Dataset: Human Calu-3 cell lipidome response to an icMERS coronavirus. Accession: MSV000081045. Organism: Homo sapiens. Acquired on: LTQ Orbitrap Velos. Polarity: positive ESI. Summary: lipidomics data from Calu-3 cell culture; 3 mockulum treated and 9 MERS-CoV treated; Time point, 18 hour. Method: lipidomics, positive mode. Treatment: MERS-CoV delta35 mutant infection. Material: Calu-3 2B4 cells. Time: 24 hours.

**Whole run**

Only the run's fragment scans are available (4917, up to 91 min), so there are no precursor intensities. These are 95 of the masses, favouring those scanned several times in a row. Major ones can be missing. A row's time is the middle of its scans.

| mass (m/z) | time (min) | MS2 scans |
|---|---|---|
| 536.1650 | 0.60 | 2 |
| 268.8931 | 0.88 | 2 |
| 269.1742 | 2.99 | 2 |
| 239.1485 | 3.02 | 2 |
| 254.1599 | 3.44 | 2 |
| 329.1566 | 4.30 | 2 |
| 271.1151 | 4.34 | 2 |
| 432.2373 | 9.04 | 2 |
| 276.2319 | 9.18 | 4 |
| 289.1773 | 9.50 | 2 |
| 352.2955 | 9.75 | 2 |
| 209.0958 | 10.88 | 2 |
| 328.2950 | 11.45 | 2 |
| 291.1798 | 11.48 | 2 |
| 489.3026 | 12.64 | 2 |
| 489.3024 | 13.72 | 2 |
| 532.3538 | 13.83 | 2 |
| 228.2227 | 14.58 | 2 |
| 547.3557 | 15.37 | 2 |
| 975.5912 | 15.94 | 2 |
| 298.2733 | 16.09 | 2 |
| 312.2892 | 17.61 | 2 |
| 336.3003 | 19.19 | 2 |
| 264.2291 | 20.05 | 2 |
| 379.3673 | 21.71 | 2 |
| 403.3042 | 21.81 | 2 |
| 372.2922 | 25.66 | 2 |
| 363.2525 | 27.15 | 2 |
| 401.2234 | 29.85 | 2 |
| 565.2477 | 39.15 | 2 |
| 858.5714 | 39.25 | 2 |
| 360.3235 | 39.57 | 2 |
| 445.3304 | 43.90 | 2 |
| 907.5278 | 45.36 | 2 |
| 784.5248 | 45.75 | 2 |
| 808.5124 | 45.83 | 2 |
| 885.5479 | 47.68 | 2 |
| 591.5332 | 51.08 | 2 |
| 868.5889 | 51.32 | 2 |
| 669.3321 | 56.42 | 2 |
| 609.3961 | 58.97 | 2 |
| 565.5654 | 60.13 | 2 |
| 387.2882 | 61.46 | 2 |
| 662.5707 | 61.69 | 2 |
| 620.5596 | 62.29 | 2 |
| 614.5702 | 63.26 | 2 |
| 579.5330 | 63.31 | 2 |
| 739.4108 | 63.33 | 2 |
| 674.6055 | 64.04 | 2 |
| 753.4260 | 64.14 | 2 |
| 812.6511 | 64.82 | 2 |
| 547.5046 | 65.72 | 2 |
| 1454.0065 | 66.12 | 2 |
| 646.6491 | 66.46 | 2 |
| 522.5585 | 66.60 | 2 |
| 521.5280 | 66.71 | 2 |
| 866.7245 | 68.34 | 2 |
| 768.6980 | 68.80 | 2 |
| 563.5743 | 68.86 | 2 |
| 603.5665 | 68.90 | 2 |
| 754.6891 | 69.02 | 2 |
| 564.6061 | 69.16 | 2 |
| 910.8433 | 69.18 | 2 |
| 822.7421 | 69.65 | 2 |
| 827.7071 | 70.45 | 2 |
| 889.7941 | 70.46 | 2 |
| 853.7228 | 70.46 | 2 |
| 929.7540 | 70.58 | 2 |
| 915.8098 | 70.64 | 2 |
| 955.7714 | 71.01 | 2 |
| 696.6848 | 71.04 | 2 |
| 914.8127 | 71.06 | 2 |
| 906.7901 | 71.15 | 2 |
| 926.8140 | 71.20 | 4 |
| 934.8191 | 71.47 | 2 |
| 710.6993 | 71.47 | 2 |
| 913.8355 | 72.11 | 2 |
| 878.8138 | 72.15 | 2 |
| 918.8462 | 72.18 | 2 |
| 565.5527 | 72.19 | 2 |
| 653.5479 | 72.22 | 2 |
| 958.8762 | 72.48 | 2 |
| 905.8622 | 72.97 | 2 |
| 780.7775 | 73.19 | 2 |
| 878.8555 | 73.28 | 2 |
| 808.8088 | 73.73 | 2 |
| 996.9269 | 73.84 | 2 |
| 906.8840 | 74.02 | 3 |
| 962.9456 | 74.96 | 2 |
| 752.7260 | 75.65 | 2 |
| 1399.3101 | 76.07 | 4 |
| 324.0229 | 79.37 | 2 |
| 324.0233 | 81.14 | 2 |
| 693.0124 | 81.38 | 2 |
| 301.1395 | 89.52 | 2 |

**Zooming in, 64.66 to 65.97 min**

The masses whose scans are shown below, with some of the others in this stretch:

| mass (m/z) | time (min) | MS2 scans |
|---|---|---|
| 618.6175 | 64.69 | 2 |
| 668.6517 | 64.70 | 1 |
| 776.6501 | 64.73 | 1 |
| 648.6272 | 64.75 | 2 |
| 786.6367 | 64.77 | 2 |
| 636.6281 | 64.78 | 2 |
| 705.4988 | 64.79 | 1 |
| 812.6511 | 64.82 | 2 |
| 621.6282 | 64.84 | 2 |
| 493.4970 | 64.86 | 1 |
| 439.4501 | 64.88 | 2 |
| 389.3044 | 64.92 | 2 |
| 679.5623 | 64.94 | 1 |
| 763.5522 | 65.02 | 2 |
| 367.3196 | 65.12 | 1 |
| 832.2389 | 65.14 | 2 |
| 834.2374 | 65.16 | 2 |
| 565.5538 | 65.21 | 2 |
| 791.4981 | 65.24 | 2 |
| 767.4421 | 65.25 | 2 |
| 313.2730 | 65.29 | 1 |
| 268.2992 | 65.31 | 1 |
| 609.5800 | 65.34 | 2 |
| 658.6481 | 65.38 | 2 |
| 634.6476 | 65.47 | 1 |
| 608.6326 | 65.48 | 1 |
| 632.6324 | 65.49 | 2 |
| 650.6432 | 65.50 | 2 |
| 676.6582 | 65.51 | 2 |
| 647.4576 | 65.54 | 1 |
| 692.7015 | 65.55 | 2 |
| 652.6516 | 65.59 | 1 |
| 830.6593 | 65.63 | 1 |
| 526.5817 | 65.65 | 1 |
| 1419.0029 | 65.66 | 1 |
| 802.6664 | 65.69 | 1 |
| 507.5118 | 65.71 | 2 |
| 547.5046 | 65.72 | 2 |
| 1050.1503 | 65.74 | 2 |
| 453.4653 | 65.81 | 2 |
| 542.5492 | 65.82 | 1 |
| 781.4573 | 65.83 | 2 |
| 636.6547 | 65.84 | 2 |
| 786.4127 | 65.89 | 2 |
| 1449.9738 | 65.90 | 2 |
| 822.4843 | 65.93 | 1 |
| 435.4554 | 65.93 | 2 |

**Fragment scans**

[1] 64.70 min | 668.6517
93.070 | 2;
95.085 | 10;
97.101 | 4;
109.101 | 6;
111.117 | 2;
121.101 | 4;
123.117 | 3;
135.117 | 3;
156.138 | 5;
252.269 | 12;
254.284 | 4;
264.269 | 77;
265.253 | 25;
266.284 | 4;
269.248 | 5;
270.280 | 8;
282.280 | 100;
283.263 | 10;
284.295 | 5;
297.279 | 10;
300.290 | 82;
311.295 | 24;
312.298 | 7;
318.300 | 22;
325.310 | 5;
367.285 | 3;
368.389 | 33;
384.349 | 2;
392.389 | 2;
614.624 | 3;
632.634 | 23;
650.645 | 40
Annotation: Neutral losses: H2O to 650.645, 2 H2O to 632.634. Fragment formulas: 650.645 C42H84NO3+, 300.290 C18H38NO2+, 282.280 C18H36NO+, 264.269 C18H34N+. A weak lead: Cer 42:0;O3, C42H85NO4, [M+H]+. Confidence 0.69.

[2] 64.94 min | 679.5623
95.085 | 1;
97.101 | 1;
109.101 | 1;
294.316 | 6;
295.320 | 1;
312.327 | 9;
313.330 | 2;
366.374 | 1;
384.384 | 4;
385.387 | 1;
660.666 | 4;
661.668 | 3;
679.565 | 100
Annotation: Ion formula probably C43H76NaO4+. This ion alone may not settle the call.

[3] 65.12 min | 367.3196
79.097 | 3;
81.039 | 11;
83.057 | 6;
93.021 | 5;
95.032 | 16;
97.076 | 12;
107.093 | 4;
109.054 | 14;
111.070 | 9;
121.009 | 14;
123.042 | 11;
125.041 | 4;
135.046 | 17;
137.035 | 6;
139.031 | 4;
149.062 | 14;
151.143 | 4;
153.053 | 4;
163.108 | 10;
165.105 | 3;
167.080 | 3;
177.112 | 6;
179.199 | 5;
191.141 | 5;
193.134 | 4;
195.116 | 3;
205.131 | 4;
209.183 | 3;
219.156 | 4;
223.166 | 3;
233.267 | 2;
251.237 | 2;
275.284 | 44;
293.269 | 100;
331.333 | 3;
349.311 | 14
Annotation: Neutral losses: H2O to 349.311. Ion formula C23H43O3+; adduct and structure open. A better scan would help confirm this. Some main peaks are unassigned, so the spectrum may be mixed.

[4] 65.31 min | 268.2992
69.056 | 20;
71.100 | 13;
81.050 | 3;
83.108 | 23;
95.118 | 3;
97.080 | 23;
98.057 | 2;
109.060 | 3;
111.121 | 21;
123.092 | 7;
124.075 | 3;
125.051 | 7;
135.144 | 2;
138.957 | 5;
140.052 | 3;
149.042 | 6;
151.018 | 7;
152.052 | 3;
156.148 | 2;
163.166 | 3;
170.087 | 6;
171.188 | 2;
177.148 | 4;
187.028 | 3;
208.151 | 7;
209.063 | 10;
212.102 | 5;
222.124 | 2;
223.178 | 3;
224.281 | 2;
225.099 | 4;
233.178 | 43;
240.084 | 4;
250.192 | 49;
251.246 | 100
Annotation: Ion formula probably C18H38N+. Some main peaks are unassigned, so the spectrum may be mixed.

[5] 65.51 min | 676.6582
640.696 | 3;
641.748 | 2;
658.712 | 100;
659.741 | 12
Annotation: Ion formula C44H86NO3+; adduct and structure open. A better scan would help confirm this.

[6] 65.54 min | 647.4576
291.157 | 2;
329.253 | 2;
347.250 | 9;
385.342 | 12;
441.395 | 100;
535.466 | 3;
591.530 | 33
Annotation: Ion formula C42H64O3P+; adduct and structure open. A better scan would help confirm this. Some main peaks are unassigned, so the spectrum may be mixed.

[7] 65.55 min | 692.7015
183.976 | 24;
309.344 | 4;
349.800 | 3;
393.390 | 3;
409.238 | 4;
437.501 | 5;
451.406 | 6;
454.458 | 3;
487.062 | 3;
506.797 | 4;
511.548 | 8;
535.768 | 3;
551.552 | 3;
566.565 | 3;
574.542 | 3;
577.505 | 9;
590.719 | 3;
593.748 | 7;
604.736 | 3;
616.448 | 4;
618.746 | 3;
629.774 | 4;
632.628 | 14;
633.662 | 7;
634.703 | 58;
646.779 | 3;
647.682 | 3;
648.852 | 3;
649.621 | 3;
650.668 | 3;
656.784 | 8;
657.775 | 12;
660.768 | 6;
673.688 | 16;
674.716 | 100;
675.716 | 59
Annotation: Likely inorganic or metal-containing ion. Confidence 0.65.

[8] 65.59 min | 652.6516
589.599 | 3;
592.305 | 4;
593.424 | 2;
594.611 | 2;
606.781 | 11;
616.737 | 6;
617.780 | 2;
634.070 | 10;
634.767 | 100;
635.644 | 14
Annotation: Likely inorganic or metal-containing ion. Confidence 0.65.

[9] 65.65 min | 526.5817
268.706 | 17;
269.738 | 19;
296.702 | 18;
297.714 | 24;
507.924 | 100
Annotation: Likely inorganic or metal-containing ion. Confidence 0.80.

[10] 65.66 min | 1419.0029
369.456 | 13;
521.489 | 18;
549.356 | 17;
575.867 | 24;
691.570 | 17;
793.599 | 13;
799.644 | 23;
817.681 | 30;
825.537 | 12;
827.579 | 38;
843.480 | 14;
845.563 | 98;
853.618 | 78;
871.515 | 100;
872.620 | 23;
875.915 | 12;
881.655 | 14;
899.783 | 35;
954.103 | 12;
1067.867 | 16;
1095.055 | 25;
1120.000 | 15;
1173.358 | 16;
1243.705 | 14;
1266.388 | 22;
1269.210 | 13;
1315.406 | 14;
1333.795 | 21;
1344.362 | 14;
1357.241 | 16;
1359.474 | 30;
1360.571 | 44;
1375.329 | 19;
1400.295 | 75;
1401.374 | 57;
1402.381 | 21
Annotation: Ion formula probably C77H146NO17P2+. Some main peaks are unassigned, so the spectrum may be mixed.

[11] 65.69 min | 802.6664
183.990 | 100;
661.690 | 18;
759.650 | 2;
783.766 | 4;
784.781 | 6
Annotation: Ion formula probably C46H93NO7P+. A better scan would help confirm this.

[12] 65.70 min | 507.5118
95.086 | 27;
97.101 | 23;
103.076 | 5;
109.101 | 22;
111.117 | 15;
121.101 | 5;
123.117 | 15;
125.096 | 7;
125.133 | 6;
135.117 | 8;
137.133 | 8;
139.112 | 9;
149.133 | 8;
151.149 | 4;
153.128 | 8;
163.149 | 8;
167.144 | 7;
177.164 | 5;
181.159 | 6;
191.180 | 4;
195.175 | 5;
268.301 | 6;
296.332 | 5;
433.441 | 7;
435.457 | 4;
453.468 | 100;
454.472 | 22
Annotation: Fragments: 453.468 C30H61O2+, 97.101 C7H13+, 95.086 C7H11+. Ion formula probably C34H67O2+. Confidence 0.52.

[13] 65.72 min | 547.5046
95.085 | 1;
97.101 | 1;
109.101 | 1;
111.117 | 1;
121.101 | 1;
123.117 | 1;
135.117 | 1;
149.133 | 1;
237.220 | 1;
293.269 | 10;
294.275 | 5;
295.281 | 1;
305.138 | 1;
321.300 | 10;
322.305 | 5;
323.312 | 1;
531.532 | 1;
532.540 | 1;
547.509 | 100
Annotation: Ion formula probably C34H68NaO3+. This ion alone may not settle the call.

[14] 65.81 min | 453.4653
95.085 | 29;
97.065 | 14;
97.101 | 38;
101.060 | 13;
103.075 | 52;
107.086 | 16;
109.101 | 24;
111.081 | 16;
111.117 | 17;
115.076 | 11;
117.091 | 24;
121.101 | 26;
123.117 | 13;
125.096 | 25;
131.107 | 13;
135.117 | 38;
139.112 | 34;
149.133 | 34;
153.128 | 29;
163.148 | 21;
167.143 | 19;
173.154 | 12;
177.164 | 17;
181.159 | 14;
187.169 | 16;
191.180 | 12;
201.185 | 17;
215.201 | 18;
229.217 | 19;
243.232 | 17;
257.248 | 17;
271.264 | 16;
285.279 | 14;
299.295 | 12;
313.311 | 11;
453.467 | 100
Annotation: Assigned product ions: 153.128 C10H17O+, 149.133 C11H17+, 139.112 C9H15O+, 135.117 C10H15+, 103.075 C5H11O2+, 97.101 C7H13+. Tentatively methyl nonacosanoate, CCCCCCCCCCCCCCCCCCCCCCCCCCCCC(=O)OC or a related isomer (C30H60O2, [M+H]+). Confidence 0.51. Likely class: Fatty Acyls.
Possible structures for C30H60O2 [M+H]+ (probability): methyl nonacosanoate, CCCCCCCCCCCCCCCCCCCCCCCCCCCCC(=O)OC: 0.37 | ethyl octacosanoate, CCCCCCCCCCCCCCCCCCCCCCCCCCCC(=O)OCC: 0.06 | Octyl docosanoate, CCCCCCCCCCCCCCCCCCCCCC(=O)OCCCCCCCC: 0.04 | not listed: 0.53

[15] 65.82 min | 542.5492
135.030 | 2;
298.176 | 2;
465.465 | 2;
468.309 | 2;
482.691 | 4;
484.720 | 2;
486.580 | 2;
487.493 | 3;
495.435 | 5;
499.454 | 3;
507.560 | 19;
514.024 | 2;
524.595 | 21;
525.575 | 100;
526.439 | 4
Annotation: Ion formula probably C34H72NO3+. Some main peaks are unassigned, so the spectrum may be mixed.

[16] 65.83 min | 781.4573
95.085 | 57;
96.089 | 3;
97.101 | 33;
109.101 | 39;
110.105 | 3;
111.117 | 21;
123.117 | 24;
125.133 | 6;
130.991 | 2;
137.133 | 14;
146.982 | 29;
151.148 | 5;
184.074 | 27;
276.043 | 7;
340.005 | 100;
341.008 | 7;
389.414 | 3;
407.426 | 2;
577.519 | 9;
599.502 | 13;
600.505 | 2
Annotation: Small ions: 123.117 C9H15+, 111.117 C8H15+, 109.101 C8H13+, 97.101 C7H13+, 95.085 C7H11+. Formula: undetermined. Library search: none.

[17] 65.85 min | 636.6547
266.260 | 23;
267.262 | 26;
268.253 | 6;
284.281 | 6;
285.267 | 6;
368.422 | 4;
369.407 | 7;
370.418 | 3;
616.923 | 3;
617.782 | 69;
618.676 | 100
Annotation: Ion formula probably C42H84NO2+. What was isolated is the M+2 isotope of that ion.

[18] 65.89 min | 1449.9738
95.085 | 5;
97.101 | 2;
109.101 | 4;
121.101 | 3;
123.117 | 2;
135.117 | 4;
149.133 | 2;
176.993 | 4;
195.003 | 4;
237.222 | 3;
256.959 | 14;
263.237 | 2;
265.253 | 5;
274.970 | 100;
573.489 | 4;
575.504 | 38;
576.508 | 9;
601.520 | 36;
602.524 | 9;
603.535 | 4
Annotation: Fragment formulas: 274.970 C3H10NaO9P2+, 256.959 C3H8NaO8P2+. Ion formula probably C79H144NaO17P2+. Confidence 0.64.

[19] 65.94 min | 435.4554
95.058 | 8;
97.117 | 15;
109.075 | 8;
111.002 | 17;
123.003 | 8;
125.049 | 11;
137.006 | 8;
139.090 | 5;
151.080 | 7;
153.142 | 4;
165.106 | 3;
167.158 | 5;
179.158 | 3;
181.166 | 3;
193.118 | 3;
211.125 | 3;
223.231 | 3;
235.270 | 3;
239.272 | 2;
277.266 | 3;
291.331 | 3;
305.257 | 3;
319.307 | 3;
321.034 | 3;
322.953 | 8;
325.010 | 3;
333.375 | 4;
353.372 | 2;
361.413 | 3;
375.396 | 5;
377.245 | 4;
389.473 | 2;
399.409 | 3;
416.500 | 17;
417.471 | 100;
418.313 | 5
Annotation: Ion formula C30H59O+; adduct and structure open. A better scan would help confirm this. Some main peaks are unassigned, so the spectrum may be mixed.

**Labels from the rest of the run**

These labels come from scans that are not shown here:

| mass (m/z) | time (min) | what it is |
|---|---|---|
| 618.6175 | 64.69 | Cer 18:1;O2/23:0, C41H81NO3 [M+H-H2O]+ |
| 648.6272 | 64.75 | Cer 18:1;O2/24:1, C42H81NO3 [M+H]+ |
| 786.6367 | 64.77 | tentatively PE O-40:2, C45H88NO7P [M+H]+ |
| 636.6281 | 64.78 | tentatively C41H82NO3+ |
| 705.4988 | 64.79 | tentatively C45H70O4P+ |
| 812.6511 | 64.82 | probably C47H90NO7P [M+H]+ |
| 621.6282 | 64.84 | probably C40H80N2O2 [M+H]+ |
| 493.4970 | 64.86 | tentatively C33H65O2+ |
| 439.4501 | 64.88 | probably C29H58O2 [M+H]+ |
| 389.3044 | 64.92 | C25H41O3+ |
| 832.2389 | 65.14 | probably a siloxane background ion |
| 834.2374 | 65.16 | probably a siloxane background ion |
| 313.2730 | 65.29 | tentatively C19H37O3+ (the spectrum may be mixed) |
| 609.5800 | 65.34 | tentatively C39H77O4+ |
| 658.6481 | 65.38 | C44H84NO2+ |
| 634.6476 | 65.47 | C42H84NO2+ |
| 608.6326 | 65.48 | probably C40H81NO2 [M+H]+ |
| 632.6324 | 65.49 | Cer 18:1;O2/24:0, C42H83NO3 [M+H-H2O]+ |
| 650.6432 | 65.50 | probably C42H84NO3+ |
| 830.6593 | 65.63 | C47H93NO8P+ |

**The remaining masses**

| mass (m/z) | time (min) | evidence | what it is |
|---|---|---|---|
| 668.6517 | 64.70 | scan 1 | tentatively Cer 42:0;O3, C42H85NO4 [M+H]+ |
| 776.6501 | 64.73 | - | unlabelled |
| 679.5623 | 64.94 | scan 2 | tentatively C43H76NaO4+ |
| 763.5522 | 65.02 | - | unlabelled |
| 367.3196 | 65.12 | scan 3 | probably C23H43O3+ (the spectrum may be mixed) |
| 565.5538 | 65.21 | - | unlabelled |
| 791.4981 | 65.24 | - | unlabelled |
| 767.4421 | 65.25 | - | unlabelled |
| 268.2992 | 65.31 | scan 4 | tentatively C18H38N+ (the spectrum may be mixed) |
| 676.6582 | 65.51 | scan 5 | probably C44H86NO3+ |
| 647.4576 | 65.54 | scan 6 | probably C42H64O3P+ (the spectrum may be mixed) |
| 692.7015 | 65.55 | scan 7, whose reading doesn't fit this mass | unlabelled |
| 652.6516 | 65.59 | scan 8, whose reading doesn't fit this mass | unlabelled |
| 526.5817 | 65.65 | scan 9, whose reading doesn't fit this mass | unlabelled |
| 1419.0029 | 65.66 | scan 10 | tentatively C77H146NO17P2+ (the spectrum may be mixed) |
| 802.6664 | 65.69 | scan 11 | tentatively C46H93NO7P+ |
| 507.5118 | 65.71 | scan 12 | tentatively C34H67O2+ |
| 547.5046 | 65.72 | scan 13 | tentatively C34H68NaO3+ |
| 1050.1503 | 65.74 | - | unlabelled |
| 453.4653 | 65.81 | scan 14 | tentatively methyl nonacosanoate or an isomer, C30H60O2 [M+H]+ |
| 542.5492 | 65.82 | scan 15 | tentatively C34H72NO3+ (the spectrum may be mixed) |
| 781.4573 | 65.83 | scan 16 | unlabelled |
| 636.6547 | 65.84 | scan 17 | perhaps an isotope peak of C42H84NO2+ |
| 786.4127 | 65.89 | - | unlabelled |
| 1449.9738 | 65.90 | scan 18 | tentatively C79H144NaO17P2+ |
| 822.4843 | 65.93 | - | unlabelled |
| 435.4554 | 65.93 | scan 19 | probably C30H59O+ (the spectrum may be mixed) |